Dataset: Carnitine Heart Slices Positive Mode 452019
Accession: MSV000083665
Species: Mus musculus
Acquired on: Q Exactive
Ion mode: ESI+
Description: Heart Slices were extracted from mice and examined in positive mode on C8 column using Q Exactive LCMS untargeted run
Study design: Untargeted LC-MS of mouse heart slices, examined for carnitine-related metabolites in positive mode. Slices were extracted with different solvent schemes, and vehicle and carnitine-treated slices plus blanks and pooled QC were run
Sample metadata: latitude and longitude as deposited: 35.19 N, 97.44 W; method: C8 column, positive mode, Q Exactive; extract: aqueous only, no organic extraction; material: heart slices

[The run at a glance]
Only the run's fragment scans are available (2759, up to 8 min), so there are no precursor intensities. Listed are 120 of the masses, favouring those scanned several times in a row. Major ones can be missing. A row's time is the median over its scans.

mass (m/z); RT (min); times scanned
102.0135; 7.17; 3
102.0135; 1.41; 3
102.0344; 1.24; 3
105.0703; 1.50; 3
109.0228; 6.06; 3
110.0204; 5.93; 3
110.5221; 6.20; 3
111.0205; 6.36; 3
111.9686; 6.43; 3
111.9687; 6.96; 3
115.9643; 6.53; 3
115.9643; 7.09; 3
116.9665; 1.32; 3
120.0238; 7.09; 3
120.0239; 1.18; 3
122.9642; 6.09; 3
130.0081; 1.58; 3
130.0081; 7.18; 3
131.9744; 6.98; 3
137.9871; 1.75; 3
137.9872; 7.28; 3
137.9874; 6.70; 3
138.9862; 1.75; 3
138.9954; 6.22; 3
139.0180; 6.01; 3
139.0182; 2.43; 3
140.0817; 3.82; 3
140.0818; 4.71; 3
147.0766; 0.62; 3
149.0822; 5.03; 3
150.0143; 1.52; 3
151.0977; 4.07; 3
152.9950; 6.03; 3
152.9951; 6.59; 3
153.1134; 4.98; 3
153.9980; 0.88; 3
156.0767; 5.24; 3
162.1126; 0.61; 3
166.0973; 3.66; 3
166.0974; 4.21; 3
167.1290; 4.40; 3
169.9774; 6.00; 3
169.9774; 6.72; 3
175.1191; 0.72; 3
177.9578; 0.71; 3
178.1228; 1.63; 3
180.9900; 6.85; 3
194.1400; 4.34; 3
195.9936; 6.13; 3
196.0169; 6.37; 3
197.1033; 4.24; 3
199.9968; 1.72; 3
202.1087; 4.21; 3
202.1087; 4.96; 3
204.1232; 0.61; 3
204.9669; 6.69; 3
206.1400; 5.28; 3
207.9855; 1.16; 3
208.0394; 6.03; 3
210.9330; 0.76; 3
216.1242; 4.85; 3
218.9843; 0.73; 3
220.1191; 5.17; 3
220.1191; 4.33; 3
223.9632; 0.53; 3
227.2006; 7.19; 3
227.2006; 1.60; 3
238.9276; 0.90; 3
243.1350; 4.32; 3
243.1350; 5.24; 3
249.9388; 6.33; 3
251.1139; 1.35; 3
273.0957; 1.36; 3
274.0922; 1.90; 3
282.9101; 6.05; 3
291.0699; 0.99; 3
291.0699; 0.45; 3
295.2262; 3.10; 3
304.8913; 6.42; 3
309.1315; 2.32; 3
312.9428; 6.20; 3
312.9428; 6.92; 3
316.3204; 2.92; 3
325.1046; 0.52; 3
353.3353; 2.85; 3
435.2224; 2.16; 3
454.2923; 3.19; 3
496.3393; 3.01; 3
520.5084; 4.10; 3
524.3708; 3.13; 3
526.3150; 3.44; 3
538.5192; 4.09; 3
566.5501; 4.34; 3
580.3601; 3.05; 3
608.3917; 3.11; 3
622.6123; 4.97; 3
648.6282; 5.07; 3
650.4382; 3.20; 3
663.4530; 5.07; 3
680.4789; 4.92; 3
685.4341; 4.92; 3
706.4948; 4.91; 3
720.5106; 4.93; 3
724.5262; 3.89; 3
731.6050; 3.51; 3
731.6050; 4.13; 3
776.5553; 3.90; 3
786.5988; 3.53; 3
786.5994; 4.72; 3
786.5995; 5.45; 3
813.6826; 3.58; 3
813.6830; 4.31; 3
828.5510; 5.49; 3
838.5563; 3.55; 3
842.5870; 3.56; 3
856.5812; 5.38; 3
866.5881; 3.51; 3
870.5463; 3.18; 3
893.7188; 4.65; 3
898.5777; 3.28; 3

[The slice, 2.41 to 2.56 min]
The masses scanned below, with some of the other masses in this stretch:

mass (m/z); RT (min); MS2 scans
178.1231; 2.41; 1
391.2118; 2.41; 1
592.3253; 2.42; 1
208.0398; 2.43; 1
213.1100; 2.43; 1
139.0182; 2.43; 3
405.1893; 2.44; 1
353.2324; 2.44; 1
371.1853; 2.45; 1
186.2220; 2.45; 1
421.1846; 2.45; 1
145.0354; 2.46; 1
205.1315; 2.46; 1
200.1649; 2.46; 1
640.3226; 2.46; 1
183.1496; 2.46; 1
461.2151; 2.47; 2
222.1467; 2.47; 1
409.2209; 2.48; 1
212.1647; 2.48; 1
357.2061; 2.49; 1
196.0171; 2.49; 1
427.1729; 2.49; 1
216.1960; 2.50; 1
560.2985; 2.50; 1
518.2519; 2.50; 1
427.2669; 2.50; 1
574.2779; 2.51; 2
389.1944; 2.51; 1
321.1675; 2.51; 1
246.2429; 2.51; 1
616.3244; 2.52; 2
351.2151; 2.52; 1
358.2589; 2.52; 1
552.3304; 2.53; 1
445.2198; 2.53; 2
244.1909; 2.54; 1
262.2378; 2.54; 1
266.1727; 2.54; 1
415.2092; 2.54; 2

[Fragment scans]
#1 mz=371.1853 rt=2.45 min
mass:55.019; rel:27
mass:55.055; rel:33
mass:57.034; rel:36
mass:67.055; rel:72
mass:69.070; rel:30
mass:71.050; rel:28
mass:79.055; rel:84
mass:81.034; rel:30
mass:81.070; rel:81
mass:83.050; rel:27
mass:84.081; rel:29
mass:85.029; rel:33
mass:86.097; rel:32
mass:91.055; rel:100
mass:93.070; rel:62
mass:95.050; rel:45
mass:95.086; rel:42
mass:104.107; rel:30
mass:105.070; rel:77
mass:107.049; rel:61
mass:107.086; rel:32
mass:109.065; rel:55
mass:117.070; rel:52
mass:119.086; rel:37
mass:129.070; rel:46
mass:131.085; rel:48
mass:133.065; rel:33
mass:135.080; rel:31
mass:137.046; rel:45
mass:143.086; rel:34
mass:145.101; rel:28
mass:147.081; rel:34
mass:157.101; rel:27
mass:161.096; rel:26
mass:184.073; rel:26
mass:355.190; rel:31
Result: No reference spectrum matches. No confident formula. Low-mass fragments fit 157.101 C12H13+, 145.101 C11H13+, 143.086 C11H11+, 131.085 C10H11+, 129.070 C10H9+, 119.086 C9H11+, 117.070 C9H9+, 109.065 C7H9O+, 107.086 C8H11+, 107.049 C7H7O+, 105.070 C8H9+, 104.107 C5H14NO+, 95.086 C7H11+, 95.050 C6H7O+, 93.070 C7H9+, 91.055 C7H7+, 86.097 C5H12N+, 85.029 C4H5O2+, 84.081 C5H10N+, 83.050 C5H7O+, 81.070 C6H9+, 81.034 C5H5O+, 79.055 C6H7+, 71.050 C4H7O+, 69.070 C5H9+, 67.055 C5H7+, 57.034 C3H5O+, 55.055 C4H7+, 55.019 C3H3O+. Possible markers: 104.107 (choline), 91.055 (benzyl or tropylium), 84.081 (lysine or pipecolate immonium).

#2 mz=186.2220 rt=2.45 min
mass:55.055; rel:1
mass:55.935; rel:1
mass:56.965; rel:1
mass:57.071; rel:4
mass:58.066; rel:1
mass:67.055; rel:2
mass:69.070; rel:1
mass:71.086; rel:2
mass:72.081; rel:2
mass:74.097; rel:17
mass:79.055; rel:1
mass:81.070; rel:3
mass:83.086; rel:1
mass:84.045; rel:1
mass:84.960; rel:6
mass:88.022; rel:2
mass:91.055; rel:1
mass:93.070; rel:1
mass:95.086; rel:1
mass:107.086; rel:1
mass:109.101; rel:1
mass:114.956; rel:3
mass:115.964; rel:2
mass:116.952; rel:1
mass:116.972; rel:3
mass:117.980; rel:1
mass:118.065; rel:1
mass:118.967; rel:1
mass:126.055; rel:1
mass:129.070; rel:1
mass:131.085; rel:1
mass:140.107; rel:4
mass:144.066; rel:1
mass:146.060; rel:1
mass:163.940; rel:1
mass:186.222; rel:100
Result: Tentative composition C12H28N+. Likely class: Organonitrogen compounds.
Fragment ions: m/z 186.222 C12H28N+ (precursor); m/z 83.086 C6H11+; m/z 74.097 C4H12N+; m/z 72.081 C4H10N+; m/z 71.086 C5H11+; m/z 69.070 C5H9+; m/z 58.066 C3H8N+; m/z 57.071 C4H9+; m/z 55.055 C4H7+

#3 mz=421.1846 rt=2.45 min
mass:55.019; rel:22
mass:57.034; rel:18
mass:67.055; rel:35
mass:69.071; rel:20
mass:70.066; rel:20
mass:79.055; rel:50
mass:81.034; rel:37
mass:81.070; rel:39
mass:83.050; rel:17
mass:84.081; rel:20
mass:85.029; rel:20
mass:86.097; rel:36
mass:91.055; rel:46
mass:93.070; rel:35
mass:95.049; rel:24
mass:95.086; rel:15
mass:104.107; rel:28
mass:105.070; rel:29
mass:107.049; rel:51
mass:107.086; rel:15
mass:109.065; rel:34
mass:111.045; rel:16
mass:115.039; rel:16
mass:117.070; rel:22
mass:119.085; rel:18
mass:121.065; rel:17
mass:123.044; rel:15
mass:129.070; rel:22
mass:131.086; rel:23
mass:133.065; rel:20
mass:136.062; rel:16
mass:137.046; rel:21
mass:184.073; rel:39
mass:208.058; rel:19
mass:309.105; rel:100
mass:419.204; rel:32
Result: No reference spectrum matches. No confident formula. Low-mass fragments fit 131.086 C10H11+, 129.070 C10H9+, 121.065 C8H9O+, 119.085 C9H11+, 117.070 C9H9+, 115.039 C5H7O3+, 111.045 C6H7O2+, 109.065 C7H9O+, 107.086 C8H11+, 107.049 C7H7O+, 105.070 C8H9+, 104.107 C5H14NO+, 95.086 C7H11+, 95.049 C6H7O+, 93.070 C7H9+, 91.055 C7H7+, 86.097 C5H12N+, 85.029 C4H5O2+, 84.081 C5H10N+, 83.050 C5H7O+, 81.070 C6H9+, 81.034 C5H5O+, 79.055 C6H7+, 70.066 C4H8N+, 69.071 C5H9+, 67.055 C5H7+, 57.034 C3H5O+, 55.019 C3H3O+. Possible markers: 104.107 (choline), 91.055 (benzyl or tropylium), 84.081 (lysine or pipecolate immonium).

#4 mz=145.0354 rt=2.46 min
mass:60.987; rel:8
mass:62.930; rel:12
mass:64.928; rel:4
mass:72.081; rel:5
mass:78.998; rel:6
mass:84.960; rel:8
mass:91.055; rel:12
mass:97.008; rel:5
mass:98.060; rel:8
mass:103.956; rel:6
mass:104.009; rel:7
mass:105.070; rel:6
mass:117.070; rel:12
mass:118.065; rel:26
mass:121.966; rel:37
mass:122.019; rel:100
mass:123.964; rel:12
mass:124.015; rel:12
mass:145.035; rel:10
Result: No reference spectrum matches. No confident formula.

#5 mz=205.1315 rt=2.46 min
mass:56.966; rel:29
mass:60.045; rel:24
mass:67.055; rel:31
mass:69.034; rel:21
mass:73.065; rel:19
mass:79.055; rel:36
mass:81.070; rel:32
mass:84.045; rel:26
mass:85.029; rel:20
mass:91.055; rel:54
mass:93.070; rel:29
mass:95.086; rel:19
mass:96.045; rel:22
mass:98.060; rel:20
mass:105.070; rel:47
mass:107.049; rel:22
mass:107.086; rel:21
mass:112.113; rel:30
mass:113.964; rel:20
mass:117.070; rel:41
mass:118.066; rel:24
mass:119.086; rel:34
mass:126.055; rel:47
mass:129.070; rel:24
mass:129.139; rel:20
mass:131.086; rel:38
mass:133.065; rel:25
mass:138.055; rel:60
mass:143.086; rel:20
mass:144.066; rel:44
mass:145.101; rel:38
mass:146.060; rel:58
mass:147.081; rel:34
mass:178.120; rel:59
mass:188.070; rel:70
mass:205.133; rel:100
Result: Tentative composition C10H18N2NaO+. This scan alone may not settle the call.
Fragment ions: m/z 205.133 C10H18N2NaO+ (precursor); m/z 178.120 C9H17NNaO+ (HCN lost); m/z 131.086 C10H11+; m/z 129.139 C7H17N2+ (C3HNaO lost); m/z 119.086 C9H11+; m/z 118.066 C8H8N+; m/z 117.070 C9H9+; m/z 112.113 C7H14N+ (C3H4NNaO lost); m/z 107.086 C8H11+ (C2H7N2NaO lost); m/z 107.049 C7H7O+; m/z 105.070 C8H9+; m/z 98.060 C5H8NO+; m/z 96.045 C5H6NO+; m/z 95.086 C7H11+; m/z 93.070 C7H9+; m/z 91.055 C7H7+; m/z 84.045 C4H6NO+; m/z 81.070 C6H9+; m/z 79.055 C6H7+; m/z 73.065 C4H9O+; m/z 69.034 C4H5O+; m/z 67.055 C5H7+; m/z 60.045 C2H6NO+

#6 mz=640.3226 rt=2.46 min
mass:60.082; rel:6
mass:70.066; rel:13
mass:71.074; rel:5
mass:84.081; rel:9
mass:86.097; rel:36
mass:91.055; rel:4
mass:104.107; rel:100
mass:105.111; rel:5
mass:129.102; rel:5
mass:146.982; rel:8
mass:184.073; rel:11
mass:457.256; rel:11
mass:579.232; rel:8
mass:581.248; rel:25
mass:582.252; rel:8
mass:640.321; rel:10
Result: Tentative composition C30H52NNaO10P+. Another ion of the same compound would help confirm this.
Fragment ions: m/z 640.321 C30H52NNaO10P+ (precursor); m/z 581.248 C27H43NaO10P+ (C3H9N lost); m/z 146.982 C2H5NaO4P+; m/z 104.107 C5H14NO+; m/z 91.055 C7H7+; m/z 86.097 C5H12N+; m/z 84.081 C5H10N+; m/z 70.066 C4H8N+; m/z 60.082 C3H10N+

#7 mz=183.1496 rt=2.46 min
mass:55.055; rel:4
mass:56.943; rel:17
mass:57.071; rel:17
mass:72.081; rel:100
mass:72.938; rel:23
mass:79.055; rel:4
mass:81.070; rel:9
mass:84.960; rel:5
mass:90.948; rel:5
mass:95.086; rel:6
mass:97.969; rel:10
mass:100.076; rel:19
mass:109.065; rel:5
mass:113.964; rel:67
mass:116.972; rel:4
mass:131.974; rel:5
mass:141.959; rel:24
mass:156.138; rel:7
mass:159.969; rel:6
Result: Ion C10H19N2O+, likely [M+H]+ of C10H18N2O; structure open. Some main peaks are unassigned, so the spectrum may be mixed.

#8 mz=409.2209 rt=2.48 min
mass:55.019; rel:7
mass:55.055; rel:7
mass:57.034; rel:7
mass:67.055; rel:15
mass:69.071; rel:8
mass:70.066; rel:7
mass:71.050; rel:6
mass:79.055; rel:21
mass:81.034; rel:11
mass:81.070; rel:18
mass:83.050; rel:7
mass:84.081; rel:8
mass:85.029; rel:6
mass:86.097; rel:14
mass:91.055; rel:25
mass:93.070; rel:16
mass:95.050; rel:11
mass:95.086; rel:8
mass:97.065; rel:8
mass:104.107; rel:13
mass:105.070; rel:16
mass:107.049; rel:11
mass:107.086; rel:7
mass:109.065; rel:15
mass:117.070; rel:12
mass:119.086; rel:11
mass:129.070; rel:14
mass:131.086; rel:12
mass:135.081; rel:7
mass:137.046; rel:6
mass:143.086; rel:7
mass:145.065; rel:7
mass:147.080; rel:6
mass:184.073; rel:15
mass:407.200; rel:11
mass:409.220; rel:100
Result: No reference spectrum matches. No confident formula. Low-mass fragments fit 143.086 C11H11+, 131.086 C10H11+, 129.070 C10H9+, 119.086 C9H11+, 117.070 C9H9+, 109.065 C7H9O+, 107.086 C8H11+, 105.070 C8H9+, 104.107 C5H14NO+, 97.065 C6H9O+, 95.086 C7H11+, 95.050 C6H7O+, 93.070 C7H9+, 91.055 C7H7+, 86.097 C5H12N+, 85.029 C4H5O2+, 84.081 C5H10N+, 83.050 C5H7O+, 81.070 C6H9+, 81.034 C5H5O+, 79.055 C6H7+, 71.050 C4H7O+, 70.066 C4H8N+, 69.071 C5H9+, 67.055 C5H7+, 57.034 C3H5O+, 55.055 C4H7+, 55.019 C3H3O+. Possible markers: 104.107 (choline), 91.055 (benzyl or tropylium), 84.081 (lysine or pipecolate immonium).

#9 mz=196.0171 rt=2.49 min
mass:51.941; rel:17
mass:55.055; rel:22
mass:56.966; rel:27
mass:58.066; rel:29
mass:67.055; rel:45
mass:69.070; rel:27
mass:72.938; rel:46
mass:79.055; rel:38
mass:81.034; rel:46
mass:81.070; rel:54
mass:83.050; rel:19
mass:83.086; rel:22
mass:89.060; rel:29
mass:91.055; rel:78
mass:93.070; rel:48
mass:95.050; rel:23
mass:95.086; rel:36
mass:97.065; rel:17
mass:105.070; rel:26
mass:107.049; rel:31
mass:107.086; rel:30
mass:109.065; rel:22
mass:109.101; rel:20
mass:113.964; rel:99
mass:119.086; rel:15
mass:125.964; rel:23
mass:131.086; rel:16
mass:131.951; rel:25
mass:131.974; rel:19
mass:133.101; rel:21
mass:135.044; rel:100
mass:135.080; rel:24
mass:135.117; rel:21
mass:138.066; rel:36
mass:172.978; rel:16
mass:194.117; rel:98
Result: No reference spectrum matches. No confident formula. Low-mass fragments fit 107.049 C7H7O+, 95.050 C6H7O+, 91.055 C7H7+, 81.034 C5H5O+, 79.055 C6H7+. Possible markers: 91.055 (benzyl or tropylium).

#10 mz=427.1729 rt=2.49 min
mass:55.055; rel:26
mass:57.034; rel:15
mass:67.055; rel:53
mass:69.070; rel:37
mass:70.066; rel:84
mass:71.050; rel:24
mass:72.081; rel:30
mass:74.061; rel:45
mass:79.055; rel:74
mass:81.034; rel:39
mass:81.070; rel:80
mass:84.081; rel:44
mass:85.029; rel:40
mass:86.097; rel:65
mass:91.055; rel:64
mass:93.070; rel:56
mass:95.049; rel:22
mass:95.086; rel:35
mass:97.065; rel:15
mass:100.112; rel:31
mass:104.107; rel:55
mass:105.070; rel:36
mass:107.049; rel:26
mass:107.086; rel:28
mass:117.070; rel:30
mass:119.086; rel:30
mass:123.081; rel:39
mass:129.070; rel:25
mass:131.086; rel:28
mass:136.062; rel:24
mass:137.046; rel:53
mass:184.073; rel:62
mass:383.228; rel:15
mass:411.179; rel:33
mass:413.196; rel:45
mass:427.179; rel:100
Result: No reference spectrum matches. No confident formula. Low-mass fragments fit 131.086 C10H11+, 129.070 C10H9+, 119.086 C9H11+, 117.070 C9H9+, 107.086 C8H11+, 107.049 C7H7O+, 105.070 C8H9+, 104.107 C5H14NO+, 100.112 C6H14N+, 97.065 C6H9O+, 95.086 C7H11+, 95.049 C6H7O+, 93.070 C7H9+, 91.055 C7H7+, 86.097 C5H12N+, 85.029 C4H5O2+, 84.081 C5H10N+, 81.070 C6H9+, 81.034 C5H5O+, 79.055 C6H7+, 74.061 C3H8NO+, 72.081 C4H10N+, 71.050 C4H7O+, 70.066 C4H8N+, 69.070 C5H9+, 67.055 C5H7+, 57.034 C3H5O+, 55.055 C4H7+. Possible markers: 104.107 (choline), 91.055 (benzyl or tropylium), 84.081 (lysine or pipecolate immonium).

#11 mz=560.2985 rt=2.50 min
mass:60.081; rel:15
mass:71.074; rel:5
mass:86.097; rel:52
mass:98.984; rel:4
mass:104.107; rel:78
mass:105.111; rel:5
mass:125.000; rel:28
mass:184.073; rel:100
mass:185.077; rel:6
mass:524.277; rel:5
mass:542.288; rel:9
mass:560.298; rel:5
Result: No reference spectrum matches. Ranked ion formulas (unconfirmed): C27H47NO9P+ 0.82; C32H43NNaO6+ 0.09. The first would be C27H46NO9P as [M+H]+. Under C27H47NO9P+: fragments: 542.288 C27H45NO8P+, 524.277 C27H43NO7P+, 184.073 C5H15NO4P+, 125.000 C2H6O4P+, 104.107 C5H14NO+, 98.984 H4O4P+, 86.097 C5H12N+, 60.081 C3H10N+.

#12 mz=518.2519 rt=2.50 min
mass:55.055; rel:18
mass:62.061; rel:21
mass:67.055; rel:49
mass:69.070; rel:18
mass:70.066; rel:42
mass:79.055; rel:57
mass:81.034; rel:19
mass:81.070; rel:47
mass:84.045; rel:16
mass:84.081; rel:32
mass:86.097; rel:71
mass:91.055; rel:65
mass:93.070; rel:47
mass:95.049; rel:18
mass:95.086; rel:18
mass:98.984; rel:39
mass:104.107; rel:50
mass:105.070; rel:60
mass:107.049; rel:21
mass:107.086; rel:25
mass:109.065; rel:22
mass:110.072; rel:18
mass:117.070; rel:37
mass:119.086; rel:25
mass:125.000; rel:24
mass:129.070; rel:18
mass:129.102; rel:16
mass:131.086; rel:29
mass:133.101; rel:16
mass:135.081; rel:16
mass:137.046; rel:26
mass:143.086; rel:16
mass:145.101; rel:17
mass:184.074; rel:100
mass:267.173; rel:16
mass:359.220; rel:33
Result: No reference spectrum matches. Ranked ion formulas (unconfirmed): C24H41NO9P+ 0.29. Low-mass fragments fit 143.086 C11H11+, 135.081 C9H11O+, 133.101 C10H13+, 131.086 C10H11+, 129.102 C6H13N2O+, 129.070 C10H9+, 119.086 C9H11+, 117.070 C9H9+, 110.072 C5H8N3+, 109.065 C7H9O+, 107.086 C8H11+, 107.049 C7H7O+, 105.070 C8H9+, 104.107 C5H14NO+, 95.086 C7H11+, 95.049 C6H7O+, 93.070 C7H9+, 91.055 C7H7+, 86.097 C5H12N+, 84.081 C5H10N+, 84.045 C4H6NO+, 81.070 C6H9+, 81.034 C5H5O+, 79.055 C6H7+, 70.066 C4H8N+, 69.070 C5H9+, 67.055 C5H7+, 62.061 C2H8NO+, 55.055 C4H7+. Possible markers: 110.072 (histidine immonium), 104.107 (choline), 91.055 (benzyl or tropylium).

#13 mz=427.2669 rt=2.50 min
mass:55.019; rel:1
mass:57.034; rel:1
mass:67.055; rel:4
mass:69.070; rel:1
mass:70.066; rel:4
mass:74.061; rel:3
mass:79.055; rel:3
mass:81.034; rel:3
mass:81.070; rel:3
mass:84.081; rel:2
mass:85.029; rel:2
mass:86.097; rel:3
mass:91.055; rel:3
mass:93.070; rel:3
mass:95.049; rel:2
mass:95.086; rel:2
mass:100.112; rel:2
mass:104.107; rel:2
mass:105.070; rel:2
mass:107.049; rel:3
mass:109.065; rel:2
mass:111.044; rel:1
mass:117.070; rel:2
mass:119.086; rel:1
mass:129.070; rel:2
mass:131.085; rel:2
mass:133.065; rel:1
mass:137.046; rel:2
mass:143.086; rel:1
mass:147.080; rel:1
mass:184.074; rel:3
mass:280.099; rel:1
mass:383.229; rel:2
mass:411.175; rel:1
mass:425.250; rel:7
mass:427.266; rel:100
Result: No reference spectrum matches. No confident formula. Low-mass fragments fit 143.086 C11H11+, 131.085 C10H11+, 129.070 C10H9+, 119.086 C9H11+, 117.070 C9H9+, 107.049 C7H7O+, 105.070 C8H9+, 104.107 C5H14NO+, 100.112 C6H14N+, 95.086 C7H11+, 95.049 C6H7O+, 93.070 C7H9+, 91.055 C7H7+, 86.097 C5H12N+, 85.029 C4H5O2+, 84.081 C5H10N+, 81.070 C6H9+, 81.034 C5H5O+, 79.055 C6H7+, 74.061 C3H8NO+, 70.066 C4H8N+, 69.070 C5H9+, 67.055 C5H7+, 57.034 C3H5O+, 55.019 C3H3O+. Possible markers: 104.107 (choline), 91.055 (benzyl or tropylium), 84.081 (lysine or pipecolate immonium).

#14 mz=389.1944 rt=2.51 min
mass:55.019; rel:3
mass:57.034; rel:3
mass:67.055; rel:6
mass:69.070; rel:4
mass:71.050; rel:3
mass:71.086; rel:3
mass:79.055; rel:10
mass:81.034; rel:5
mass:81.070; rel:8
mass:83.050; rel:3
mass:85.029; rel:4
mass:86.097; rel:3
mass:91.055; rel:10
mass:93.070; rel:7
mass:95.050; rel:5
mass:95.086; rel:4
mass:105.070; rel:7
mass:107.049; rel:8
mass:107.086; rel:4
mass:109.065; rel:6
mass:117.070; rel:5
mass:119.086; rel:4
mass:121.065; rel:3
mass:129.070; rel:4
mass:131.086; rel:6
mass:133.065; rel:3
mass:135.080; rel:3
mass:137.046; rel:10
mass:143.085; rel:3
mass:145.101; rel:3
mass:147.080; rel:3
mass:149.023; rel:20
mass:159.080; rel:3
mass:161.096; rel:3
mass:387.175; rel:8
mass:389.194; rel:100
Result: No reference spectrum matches. No confident formula. Low-mass fragments fit 145.101 C11H13+, 143.085 C11H11+, 131.086 C10H11+, 129.070 C10H9+, 119.086 C9H11+, 117.070 C9H9+, 109.065 C7H9O+, 107.086 C8H11+, 107.049 C7H7O+, 105.070 C8H9+, 95.086 C7H11+, 95.050 C6H7O+, 93.070 C7H9+, 91.055 C7H7+, 86.097 C5H12N+, 85.029 C4H5O2+, 83.050 C5H7O+, 81.070 C6H9+, 81.034 C5H5O+, 79.055 C6H7+, 71.086 C5H11+, 71.050 C4H7O+, 69.070 C5H9+, 67.055 C5H7+, 57.034 C3H5O+, 55.019 C3H3O+. Possible markers: 91.055 (benzyl or tropylium).

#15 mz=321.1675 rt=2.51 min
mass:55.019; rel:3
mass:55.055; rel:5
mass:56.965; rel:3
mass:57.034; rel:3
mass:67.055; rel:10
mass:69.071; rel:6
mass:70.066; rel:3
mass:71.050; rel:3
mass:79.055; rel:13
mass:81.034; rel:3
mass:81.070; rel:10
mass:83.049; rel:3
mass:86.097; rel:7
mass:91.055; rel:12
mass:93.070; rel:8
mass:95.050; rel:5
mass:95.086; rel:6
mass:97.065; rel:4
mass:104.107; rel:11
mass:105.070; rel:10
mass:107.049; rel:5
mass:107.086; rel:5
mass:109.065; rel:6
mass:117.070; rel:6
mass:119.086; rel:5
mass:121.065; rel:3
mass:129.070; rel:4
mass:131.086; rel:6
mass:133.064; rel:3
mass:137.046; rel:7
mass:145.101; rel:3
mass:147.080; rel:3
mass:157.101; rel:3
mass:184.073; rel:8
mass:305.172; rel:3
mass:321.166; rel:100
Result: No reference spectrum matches. No confident formula. Low-mass fragments fit 157.101 C12H13+, 131.086 C10H11+, 129.070 C10H9+, 119.086 C9H11+, 117.070 C9H9+, 109.065 C7H9O+, 107.086 C8H11+, 105.070 C8H9+, 104.107 C5H14NO+, 95.086 C7H11+, 95.050 C6H7O+, 93.070 C7H9+, 91.055 C7H7+, 86.097 C5H12N+, 83.049 C5H7O+, 81.070 C6H9+, 81.034 C5H5O+, 79.055 C6H7+, 71.050 C4H7O+, 70.066 C4H8N+, 69.071 C5H9+, 67.055 C5H7+, 57.034 C3H5O+, 55.055 C4H7+, 55.019 C3H3O+. Possible markers: 104.107 (choline), 91.055 (benzyl or tropylium), 70.066 (proline immonium).

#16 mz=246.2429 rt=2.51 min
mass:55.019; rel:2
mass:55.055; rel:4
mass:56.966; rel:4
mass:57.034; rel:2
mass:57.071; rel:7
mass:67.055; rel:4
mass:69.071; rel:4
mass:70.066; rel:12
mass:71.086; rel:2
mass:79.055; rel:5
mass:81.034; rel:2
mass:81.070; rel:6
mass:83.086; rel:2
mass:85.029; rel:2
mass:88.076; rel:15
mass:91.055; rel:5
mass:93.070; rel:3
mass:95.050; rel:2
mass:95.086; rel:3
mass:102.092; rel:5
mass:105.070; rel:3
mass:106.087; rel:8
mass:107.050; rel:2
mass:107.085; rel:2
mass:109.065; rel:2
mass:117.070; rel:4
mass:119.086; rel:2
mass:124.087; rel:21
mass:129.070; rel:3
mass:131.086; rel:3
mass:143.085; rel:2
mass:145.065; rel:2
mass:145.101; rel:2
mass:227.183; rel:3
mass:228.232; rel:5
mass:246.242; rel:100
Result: The ion is C14H32NO2+.
Fragment ions: m/z 246.242 C14H32NO2+ (precursor); m/z 228.232 C14H30NO+ (H2O lost); m/z 107.085 C8H11+; m/z 95.086 C7H11+; m/z 93.070 C7H9+; m/z 83.086 C6H11+; m/z 81.070 C6H9+; m/z 79.055 C6H7+; m/z 71.086 C5H11+; m/z 69.071 C5H9+; m/z 67.055 C5H7+; m/z 57.071 C4H9+; m/z 57.034 C3H5O+; m/z 55.055 C4H7+; m/z 55.019 C3H3O+

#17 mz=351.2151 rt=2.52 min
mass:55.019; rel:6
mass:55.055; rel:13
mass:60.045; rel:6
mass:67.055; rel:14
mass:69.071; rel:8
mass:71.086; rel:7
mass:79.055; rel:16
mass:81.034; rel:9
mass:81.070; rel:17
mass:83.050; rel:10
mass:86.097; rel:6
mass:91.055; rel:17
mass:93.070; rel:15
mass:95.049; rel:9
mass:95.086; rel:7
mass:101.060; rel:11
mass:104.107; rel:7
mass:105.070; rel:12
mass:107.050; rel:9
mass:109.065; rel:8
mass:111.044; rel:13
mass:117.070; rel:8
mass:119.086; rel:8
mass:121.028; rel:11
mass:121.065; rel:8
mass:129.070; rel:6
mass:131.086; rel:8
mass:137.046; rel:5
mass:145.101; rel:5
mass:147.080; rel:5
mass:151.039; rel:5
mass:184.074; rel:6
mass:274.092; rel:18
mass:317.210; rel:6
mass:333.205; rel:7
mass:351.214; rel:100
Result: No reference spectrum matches. No confident formula. Neutral losses: H2O to 333.205. Low-mass fragments fit 145.101 C11H13+, 131.086 C10H11+, 129.070 C10H9+, 121.065 C8H9O+, 119.086 C9H11+, 117.070 C9H9+, 111.044 C6H7O2+, 109.065 C7H9O+, 107.050 C7H7O+, 105.070 C8H9+, 104.107 C5H14NO+, 101.060 C5H9O2+, 95.086 C7H11+, 95.049 C6H7O+, 93.070 C7H9+, 91.055 C7H7+, 86.097 C5H12N+, 83.050 C5H7O+, 81.070 C6H9+, 81.034 C5H5O+, 79.055 C6H7+, 71.086 C5H11+, 69.071 C5H9+, 67.055 C5H7+, 60.045 C2H6NO+, 55.055 C4H7+, 55.019 C3H3O+. Possible markers: 104.107 (choline), 91.055 (benzyl or tropylium).

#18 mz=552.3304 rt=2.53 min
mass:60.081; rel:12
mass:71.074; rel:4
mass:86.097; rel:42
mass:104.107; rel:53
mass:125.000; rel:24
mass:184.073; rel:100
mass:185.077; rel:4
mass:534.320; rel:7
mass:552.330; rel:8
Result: A weak lead: LPC 18:2;O2, C26H50NO9P, [M+H]+.
Fragment ions: m/z 552.330 C26H51NO9P+ (precursor); m/z 534.320 C26H49NO8P+ (H2O lost); m/z 184.073 C5H15NO4P+; m/z 125.000 C2H6O4P+; m/z 104.107 C5H14NO+; m/z 86.097 C5H12N+; m/z 60.081 C3H10N+

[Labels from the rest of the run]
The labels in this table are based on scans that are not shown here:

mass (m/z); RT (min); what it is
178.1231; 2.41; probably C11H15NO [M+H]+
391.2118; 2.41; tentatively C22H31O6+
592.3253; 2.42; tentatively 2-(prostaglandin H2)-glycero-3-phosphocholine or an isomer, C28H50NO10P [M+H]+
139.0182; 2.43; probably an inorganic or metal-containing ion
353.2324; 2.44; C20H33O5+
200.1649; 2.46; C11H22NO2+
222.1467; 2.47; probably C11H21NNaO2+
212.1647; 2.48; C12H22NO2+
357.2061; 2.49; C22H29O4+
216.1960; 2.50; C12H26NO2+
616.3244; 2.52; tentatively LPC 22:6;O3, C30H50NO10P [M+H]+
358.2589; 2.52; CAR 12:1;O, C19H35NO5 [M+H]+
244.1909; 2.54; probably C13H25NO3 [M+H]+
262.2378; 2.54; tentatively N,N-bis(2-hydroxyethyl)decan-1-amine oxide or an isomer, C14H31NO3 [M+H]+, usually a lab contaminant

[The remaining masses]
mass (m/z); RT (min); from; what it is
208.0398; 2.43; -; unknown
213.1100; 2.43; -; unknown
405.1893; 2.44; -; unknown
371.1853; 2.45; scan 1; unknown
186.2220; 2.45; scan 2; tentatively C12H28N+
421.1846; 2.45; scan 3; unknown
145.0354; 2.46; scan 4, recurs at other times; unknown (perhaps background, or a peak's tail)
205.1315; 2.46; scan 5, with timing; probably [M+Na]+ of the molecule that gives 183.1496 (C10H18N2O)
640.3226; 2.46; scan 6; tentatively C30H52NNaO10P+
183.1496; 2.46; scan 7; probably C10H18N2O [M+H]+ (the spectrum may be mixed)
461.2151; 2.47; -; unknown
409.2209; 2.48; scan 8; unknown
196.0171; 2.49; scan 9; unknown
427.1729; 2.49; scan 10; unknown
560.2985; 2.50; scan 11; unknown
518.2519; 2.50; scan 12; unknown
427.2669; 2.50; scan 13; unknown
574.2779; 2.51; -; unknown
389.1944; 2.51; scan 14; unknown
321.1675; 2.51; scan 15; unknown
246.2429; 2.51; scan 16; C14H32NO2+
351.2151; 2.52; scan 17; unknown
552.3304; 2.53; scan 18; tentatively LPC 18:2;O2, C26H50NO9P [M+H]+
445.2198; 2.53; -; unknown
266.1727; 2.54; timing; probably [M+Na]+ of the molecule that gives 244.1909 (C13H25NO3)
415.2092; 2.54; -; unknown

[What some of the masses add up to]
- At 2.46 min, 2 masses probably come from one molecule, C10H18N2O: 183.1496 [M+H]+ and 205.1315 [M+Na]+.
- At 2.54 min, 2 masses probably come from one molecule, C13H25NO3: 244.1909 [M+H]+ and 266.1727 [M+Na]+.